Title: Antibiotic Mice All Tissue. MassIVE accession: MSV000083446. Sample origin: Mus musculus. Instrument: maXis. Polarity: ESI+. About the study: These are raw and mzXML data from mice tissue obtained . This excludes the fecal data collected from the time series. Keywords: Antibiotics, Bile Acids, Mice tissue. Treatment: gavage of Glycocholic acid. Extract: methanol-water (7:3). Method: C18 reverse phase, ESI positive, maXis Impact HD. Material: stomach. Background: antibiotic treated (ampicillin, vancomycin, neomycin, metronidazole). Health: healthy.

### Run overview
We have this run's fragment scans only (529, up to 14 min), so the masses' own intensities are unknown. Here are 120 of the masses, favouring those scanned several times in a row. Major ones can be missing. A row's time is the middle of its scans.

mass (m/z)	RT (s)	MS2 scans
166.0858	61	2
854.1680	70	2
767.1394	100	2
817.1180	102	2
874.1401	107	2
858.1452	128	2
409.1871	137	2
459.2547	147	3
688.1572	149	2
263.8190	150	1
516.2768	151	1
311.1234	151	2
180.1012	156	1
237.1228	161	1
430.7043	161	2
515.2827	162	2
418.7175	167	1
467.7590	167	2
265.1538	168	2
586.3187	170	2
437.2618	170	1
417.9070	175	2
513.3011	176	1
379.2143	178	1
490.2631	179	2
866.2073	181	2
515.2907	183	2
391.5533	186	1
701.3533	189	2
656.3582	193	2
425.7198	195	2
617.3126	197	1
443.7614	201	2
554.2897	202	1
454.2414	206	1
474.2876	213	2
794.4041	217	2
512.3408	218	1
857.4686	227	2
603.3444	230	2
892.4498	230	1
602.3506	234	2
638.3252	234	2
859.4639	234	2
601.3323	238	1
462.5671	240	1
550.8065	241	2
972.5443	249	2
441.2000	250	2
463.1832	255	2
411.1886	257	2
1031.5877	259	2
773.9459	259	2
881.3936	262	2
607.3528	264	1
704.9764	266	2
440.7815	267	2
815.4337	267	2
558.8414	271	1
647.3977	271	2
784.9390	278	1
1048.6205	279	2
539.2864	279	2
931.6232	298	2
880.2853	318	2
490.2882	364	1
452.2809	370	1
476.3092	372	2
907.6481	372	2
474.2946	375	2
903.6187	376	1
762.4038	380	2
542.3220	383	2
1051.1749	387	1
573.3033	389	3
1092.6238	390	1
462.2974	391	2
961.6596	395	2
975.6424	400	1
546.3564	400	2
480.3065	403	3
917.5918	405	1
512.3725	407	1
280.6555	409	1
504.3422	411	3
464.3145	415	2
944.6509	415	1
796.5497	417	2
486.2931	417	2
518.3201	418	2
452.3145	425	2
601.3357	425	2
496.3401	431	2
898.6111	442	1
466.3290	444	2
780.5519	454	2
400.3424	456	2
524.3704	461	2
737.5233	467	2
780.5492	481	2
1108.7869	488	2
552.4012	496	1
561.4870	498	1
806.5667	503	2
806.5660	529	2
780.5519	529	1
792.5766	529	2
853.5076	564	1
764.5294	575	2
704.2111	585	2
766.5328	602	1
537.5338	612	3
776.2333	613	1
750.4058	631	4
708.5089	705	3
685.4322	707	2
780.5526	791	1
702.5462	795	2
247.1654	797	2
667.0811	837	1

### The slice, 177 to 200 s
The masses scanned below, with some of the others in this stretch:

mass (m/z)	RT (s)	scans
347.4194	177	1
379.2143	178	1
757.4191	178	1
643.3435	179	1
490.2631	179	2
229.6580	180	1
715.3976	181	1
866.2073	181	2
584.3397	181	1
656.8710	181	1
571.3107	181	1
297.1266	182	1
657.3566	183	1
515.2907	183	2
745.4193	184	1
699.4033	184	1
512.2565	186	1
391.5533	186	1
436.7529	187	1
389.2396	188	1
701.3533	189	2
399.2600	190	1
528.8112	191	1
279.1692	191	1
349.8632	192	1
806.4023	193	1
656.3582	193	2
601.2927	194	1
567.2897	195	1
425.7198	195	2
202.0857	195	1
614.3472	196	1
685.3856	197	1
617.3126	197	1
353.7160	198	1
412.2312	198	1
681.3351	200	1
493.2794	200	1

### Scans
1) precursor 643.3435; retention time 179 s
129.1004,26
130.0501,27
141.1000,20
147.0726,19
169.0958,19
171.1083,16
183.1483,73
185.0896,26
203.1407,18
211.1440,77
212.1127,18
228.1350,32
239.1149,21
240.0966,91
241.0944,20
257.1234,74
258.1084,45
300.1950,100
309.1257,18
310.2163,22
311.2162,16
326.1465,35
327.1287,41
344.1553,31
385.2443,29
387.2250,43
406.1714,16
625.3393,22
Low-mass fragments fit 130.0501 C5H8NO3+. Formula: undetermined. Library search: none.

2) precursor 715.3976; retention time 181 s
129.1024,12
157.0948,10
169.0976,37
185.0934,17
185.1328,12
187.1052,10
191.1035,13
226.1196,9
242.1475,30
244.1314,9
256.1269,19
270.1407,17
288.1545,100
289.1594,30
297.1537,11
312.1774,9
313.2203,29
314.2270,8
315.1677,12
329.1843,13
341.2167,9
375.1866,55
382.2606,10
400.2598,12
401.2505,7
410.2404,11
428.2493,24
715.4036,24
Tentative composition C31H55N8O11+.
Possible structures for C31H54N8O11 [M+H]+ (probability):
  0.12 CC(C)CC(N)C(=O)NC(C)C(=O)NCC(=O)NC(C(=O)NC(CO)C(=O)N1CCCC1C(=O)NC(C)C(=O)NC(C(=O)O)C(C)O)C(C)C (in silico)
  0.88 none of these
Assigned peaks:
  129.1024 C6H13N2O+
  169.0976 C8H13N2O2+
  185.0934 C11H11N3+•
  185.1328 C14H17+
  191.1035 C8H11N6+
  242.1475 C9H18N6O2+•
  270.1407 C7H20N5O6+
  313.2203 C10H29N6O5+
  715.4036 precursor

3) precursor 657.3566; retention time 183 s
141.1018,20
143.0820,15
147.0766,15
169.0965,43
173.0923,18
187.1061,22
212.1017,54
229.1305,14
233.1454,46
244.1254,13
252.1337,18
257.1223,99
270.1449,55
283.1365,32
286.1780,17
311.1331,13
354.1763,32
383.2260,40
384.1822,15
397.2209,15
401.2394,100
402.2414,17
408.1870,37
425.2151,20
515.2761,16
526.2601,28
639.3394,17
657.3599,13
Ion C28H49N8O10+, likely [M+H]+ of C28H48N8O10; structure open.
Assigned peaks:
  141.1018 C7H13N2O+
  143.0820 C6H11N2O2+
  147.0766 C5H11N2O3+
  169.0965 C8H13N2O2+
  173.0923 C7H13N2O3+
  212.1017 C9H14N3O3+
  244.1254 C5H18N5O6+
  252.1337 C12H18N3O3+
  257.1223 C9H21O8+
  384.1822 C11H26N7O8+
  397.2209 C21H33O7+
  515.2761 C17H39N8O10+
  526.2601 C22H36N7O8+
  657.3599 precursor

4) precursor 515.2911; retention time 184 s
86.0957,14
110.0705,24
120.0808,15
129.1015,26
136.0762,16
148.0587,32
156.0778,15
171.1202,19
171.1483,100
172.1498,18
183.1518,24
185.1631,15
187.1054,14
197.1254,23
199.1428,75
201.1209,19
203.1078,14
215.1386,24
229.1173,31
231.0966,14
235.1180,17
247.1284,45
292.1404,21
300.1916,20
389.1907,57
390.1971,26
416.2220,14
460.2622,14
Low-mass fragments fit 136.0762 C8H10NO+, 120.0808 C8H10N+, 110.0705 C5H8N3+, 86.0957 C5H12N+. Possible markers: 136.0762 (tyrosine immonium), 110.0705 (histidine immonium). Formula: undetermined. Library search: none.

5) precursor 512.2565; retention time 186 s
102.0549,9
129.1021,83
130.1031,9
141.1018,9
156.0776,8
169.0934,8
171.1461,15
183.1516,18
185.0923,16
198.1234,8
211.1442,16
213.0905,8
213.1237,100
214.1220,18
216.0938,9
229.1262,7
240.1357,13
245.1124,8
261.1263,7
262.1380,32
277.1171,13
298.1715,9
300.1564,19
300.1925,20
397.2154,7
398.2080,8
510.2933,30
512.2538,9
Low-mass fragments fit 129.1021 C6H13N2O+, 102.0549 C4H8NO2+. Formula: undetermined. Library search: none.

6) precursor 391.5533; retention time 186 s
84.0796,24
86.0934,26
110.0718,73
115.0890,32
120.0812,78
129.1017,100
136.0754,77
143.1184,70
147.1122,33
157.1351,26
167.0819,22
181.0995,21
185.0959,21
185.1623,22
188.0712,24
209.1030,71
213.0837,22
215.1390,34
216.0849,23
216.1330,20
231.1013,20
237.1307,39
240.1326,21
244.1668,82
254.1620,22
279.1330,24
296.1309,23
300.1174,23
Low-mass fragments fit 147.1122 C6H15N2O2+, 143.1184 C7H15N2O+, 136.0754 C8H10NO+, 120.0812 C8H10N+. Possible markers: 136.0754 (tyrosine immonium), 120.0812 (phenylalanine immonium). Formula: undetermined. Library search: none.

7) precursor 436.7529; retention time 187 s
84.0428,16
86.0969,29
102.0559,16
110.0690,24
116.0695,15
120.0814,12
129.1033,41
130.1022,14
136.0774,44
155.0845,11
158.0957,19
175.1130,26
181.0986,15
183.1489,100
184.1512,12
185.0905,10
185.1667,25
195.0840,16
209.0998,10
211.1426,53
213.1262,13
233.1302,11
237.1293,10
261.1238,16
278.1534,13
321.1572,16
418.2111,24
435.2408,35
Low-mass fragments fit 158.0957 C11H12N+, 155.0845 C12H11+, 120.0814 C8H10N+, 116.0695 C5H10NO2+, 86.0969 C5H12N+. Possible markers: 86.0969 (leucine or isoleucine immonium). Formula: undetermined. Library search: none.

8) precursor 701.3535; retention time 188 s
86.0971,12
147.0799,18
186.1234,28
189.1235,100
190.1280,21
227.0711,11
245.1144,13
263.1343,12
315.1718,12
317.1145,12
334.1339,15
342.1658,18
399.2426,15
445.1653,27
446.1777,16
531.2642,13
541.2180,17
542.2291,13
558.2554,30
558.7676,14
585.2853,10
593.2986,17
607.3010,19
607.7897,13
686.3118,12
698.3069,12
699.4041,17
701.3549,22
Tentative formulas, best first: C40H47F2N4O5+, score 0.50. The first would be C40H46F2N4O5 as [M+H]+. If C40H47F2N4O5+: assigned ions: 558.2554 C33H34F2N3O3+, 542.2291 C37H30F2NO+, 541.2180 C34H31F2O4+, 245.1144 C16H15F2+, 189.1235 C8H17N2O3+, 186.1234 C8H16N3O2+, 147.0799 C10H11O+, 86.0971 C5H12N+. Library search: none.

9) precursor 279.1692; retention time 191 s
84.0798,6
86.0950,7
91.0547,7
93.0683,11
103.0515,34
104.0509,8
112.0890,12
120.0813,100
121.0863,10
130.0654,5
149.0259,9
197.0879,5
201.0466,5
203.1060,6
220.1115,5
Tentatively 2-[[(2S)-2-amino-3-phenylpropanoyl]amino]hexanoic acid, CCCCC(NC(=O)C(N)Cc1ccccc1)C(=O)O or a related isomer (C15H22N2O3, [M+H]+).
Assigned peaks:
  84.0798 C5H10N+
  91.0547 C7H7+
  120.0813 C8H10N+
  130.0654 C9H8N+
  203.1060 C13H15O2+ loss of C2H8N2O

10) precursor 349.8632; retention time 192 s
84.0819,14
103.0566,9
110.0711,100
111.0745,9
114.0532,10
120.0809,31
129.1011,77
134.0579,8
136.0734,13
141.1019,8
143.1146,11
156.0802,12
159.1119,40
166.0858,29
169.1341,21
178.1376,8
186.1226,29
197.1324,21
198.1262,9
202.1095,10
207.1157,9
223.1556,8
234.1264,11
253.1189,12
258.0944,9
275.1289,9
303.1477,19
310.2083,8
Low-mass fragments fit 141.1019 C7H13N2O+, 120.0809 C8H10N+. Possible markers: 120.0809 (phenylalanine immonium). Formula: undetermined. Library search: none.

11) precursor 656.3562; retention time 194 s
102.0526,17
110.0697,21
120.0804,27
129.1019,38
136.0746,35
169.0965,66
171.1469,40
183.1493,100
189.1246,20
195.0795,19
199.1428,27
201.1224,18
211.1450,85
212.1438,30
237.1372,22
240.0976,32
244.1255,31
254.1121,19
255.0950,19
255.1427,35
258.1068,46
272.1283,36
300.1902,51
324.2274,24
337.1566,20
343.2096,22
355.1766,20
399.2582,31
Low-mass fragments fit 120.0804 C8H10N+. Possible markers: 120.0804 (phenylalanine immonium). Formula: undetermined. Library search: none.

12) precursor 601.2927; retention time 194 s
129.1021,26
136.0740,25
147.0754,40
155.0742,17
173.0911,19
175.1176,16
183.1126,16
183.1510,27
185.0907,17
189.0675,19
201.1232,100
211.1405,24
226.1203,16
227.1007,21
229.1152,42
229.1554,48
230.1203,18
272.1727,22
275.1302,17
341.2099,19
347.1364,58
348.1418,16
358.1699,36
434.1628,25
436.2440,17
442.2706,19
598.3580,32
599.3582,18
Low-mass fragments fit 173.0911 C7H13N2O3+, 147.0754 C5H11N2O3+, 129.1021 C6H13N2O+. Formula: undetermined. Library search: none.

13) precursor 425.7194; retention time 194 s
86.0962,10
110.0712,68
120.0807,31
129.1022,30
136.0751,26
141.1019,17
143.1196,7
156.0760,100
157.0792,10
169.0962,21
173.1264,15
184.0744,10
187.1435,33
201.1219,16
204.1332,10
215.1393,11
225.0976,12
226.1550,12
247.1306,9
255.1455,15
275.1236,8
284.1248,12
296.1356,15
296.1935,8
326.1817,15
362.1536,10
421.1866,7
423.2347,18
Low-mass fragments fit 156.0760 C6H10N3O2+, 129.1022 C6H13N2O+, 120.0807 C8H10N+, 86.0962 C5H12N+. Possible markers: 120.0807 (phenylalanine immonium). Formula: undetermined. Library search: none.

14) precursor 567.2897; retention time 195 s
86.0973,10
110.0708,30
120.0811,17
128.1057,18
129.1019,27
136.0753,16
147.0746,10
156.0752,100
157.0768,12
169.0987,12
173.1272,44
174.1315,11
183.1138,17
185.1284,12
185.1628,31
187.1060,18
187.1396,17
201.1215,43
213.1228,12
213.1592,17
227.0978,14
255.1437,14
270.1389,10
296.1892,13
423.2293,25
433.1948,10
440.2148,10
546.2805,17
Tentative composition C27H40N6NaO6+. This ion alone may not settle the call.
Assigned peaks:
  110.0708 C5H8N3+
  120.0811 C8H10N+
  129.1019 C6H13N2O+
  136.0753 C8H10NO+
  173.1272 C8H17N2O2+
  185.1284 C9H17N2O2+
  213.1228 C10H17N2O3+
  213.1592 C11H21N2O2+
  227.0978 C5H15N4O6+
  255.1437 C11H19N4O3+
  270.1389 C7H20N5O6+
  296.1892 C19H24N2O+•
  433.1948 C21H26N6NaO3+

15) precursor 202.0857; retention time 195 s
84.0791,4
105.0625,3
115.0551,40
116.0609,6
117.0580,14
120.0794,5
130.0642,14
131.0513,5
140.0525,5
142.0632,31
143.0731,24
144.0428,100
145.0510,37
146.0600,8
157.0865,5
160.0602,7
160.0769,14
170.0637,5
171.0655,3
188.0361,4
Ion formula C12H12NO2+; adduct and structure open. This ion alone may not settle the call.

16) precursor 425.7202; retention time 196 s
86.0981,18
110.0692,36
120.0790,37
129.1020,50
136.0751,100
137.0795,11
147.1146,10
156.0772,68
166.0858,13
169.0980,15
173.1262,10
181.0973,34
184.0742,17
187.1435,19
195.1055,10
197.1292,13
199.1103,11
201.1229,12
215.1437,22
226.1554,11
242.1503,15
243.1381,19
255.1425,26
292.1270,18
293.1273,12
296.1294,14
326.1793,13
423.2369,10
Low-mass fragments fit 129.1020 C6H13N2O+. Formula: undetermined. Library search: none.

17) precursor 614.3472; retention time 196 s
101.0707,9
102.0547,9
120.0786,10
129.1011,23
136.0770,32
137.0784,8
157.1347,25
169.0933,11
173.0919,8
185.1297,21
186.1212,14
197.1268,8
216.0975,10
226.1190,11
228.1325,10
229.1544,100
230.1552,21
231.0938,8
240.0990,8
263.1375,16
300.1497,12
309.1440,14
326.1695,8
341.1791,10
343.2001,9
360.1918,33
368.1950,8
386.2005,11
Low-mass fragments fit 102.0547 C4H8NO2+, 101.0707 C4H9N2O+. Formula: undetermined. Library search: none.

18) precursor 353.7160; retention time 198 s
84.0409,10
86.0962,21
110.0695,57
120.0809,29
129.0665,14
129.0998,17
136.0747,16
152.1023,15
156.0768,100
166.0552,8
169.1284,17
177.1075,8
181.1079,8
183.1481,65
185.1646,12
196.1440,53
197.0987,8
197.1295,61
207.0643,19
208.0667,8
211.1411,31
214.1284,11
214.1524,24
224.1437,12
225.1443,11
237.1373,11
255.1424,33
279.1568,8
Low-mass fragments fit 120.0809 C8H10N+, 86.0962 C5H12N+. Possible markers: 120.0809 (phenylalanine immonium), 86.0962 (leucine or isoleucine immonium). Formula: undetermined. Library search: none.

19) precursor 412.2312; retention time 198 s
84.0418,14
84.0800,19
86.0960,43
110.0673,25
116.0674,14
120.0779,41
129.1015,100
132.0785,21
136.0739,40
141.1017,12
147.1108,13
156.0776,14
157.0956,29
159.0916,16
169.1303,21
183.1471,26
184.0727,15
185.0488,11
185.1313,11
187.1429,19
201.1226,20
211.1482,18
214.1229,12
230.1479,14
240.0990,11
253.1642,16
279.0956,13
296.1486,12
Low-mass fragments fit 159.0916 C10H11N2+, 86.0960 C5H12N+, 84.0800 C5H10N+. Possible markers: 159.0916 (tryptophan immonium), 84.0800 (lysine or pipecolate immonium). Formula: undetermined. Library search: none.

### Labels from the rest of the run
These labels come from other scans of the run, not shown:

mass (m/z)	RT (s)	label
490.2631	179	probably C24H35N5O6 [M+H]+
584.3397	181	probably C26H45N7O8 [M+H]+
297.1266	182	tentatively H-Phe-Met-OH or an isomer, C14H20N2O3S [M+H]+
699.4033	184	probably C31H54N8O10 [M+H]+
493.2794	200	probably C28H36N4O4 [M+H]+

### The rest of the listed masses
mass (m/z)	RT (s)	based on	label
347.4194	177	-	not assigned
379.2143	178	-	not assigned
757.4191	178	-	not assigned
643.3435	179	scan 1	not assigned
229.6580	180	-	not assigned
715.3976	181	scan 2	tentatively C31H55N8O11+
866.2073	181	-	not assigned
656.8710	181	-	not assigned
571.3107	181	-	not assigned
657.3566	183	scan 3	probably C28H48N8O10 [M+H]+
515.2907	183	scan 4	not assigned
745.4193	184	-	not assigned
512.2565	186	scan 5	not assigned
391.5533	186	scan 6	not assigned
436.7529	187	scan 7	not assigned
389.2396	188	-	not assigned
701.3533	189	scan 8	not assigned
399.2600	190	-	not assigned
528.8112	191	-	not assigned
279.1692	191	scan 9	tentatively 2-[[(2S)-2-amino-3-phenylpropanoyl]amino]hexanoic acid or an isomer, C15H22N2O3 [M+H]+
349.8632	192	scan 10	not assigned
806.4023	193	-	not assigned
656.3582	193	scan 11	not assigned
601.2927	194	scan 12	not assigned
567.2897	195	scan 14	tentatively C27H40N6NaO6+
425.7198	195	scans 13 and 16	not assigned
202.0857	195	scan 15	probably C12H12NO2+
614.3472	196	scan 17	not assigned
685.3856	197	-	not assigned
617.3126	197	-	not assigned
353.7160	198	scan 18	not assigned
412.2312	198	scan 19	not assigned
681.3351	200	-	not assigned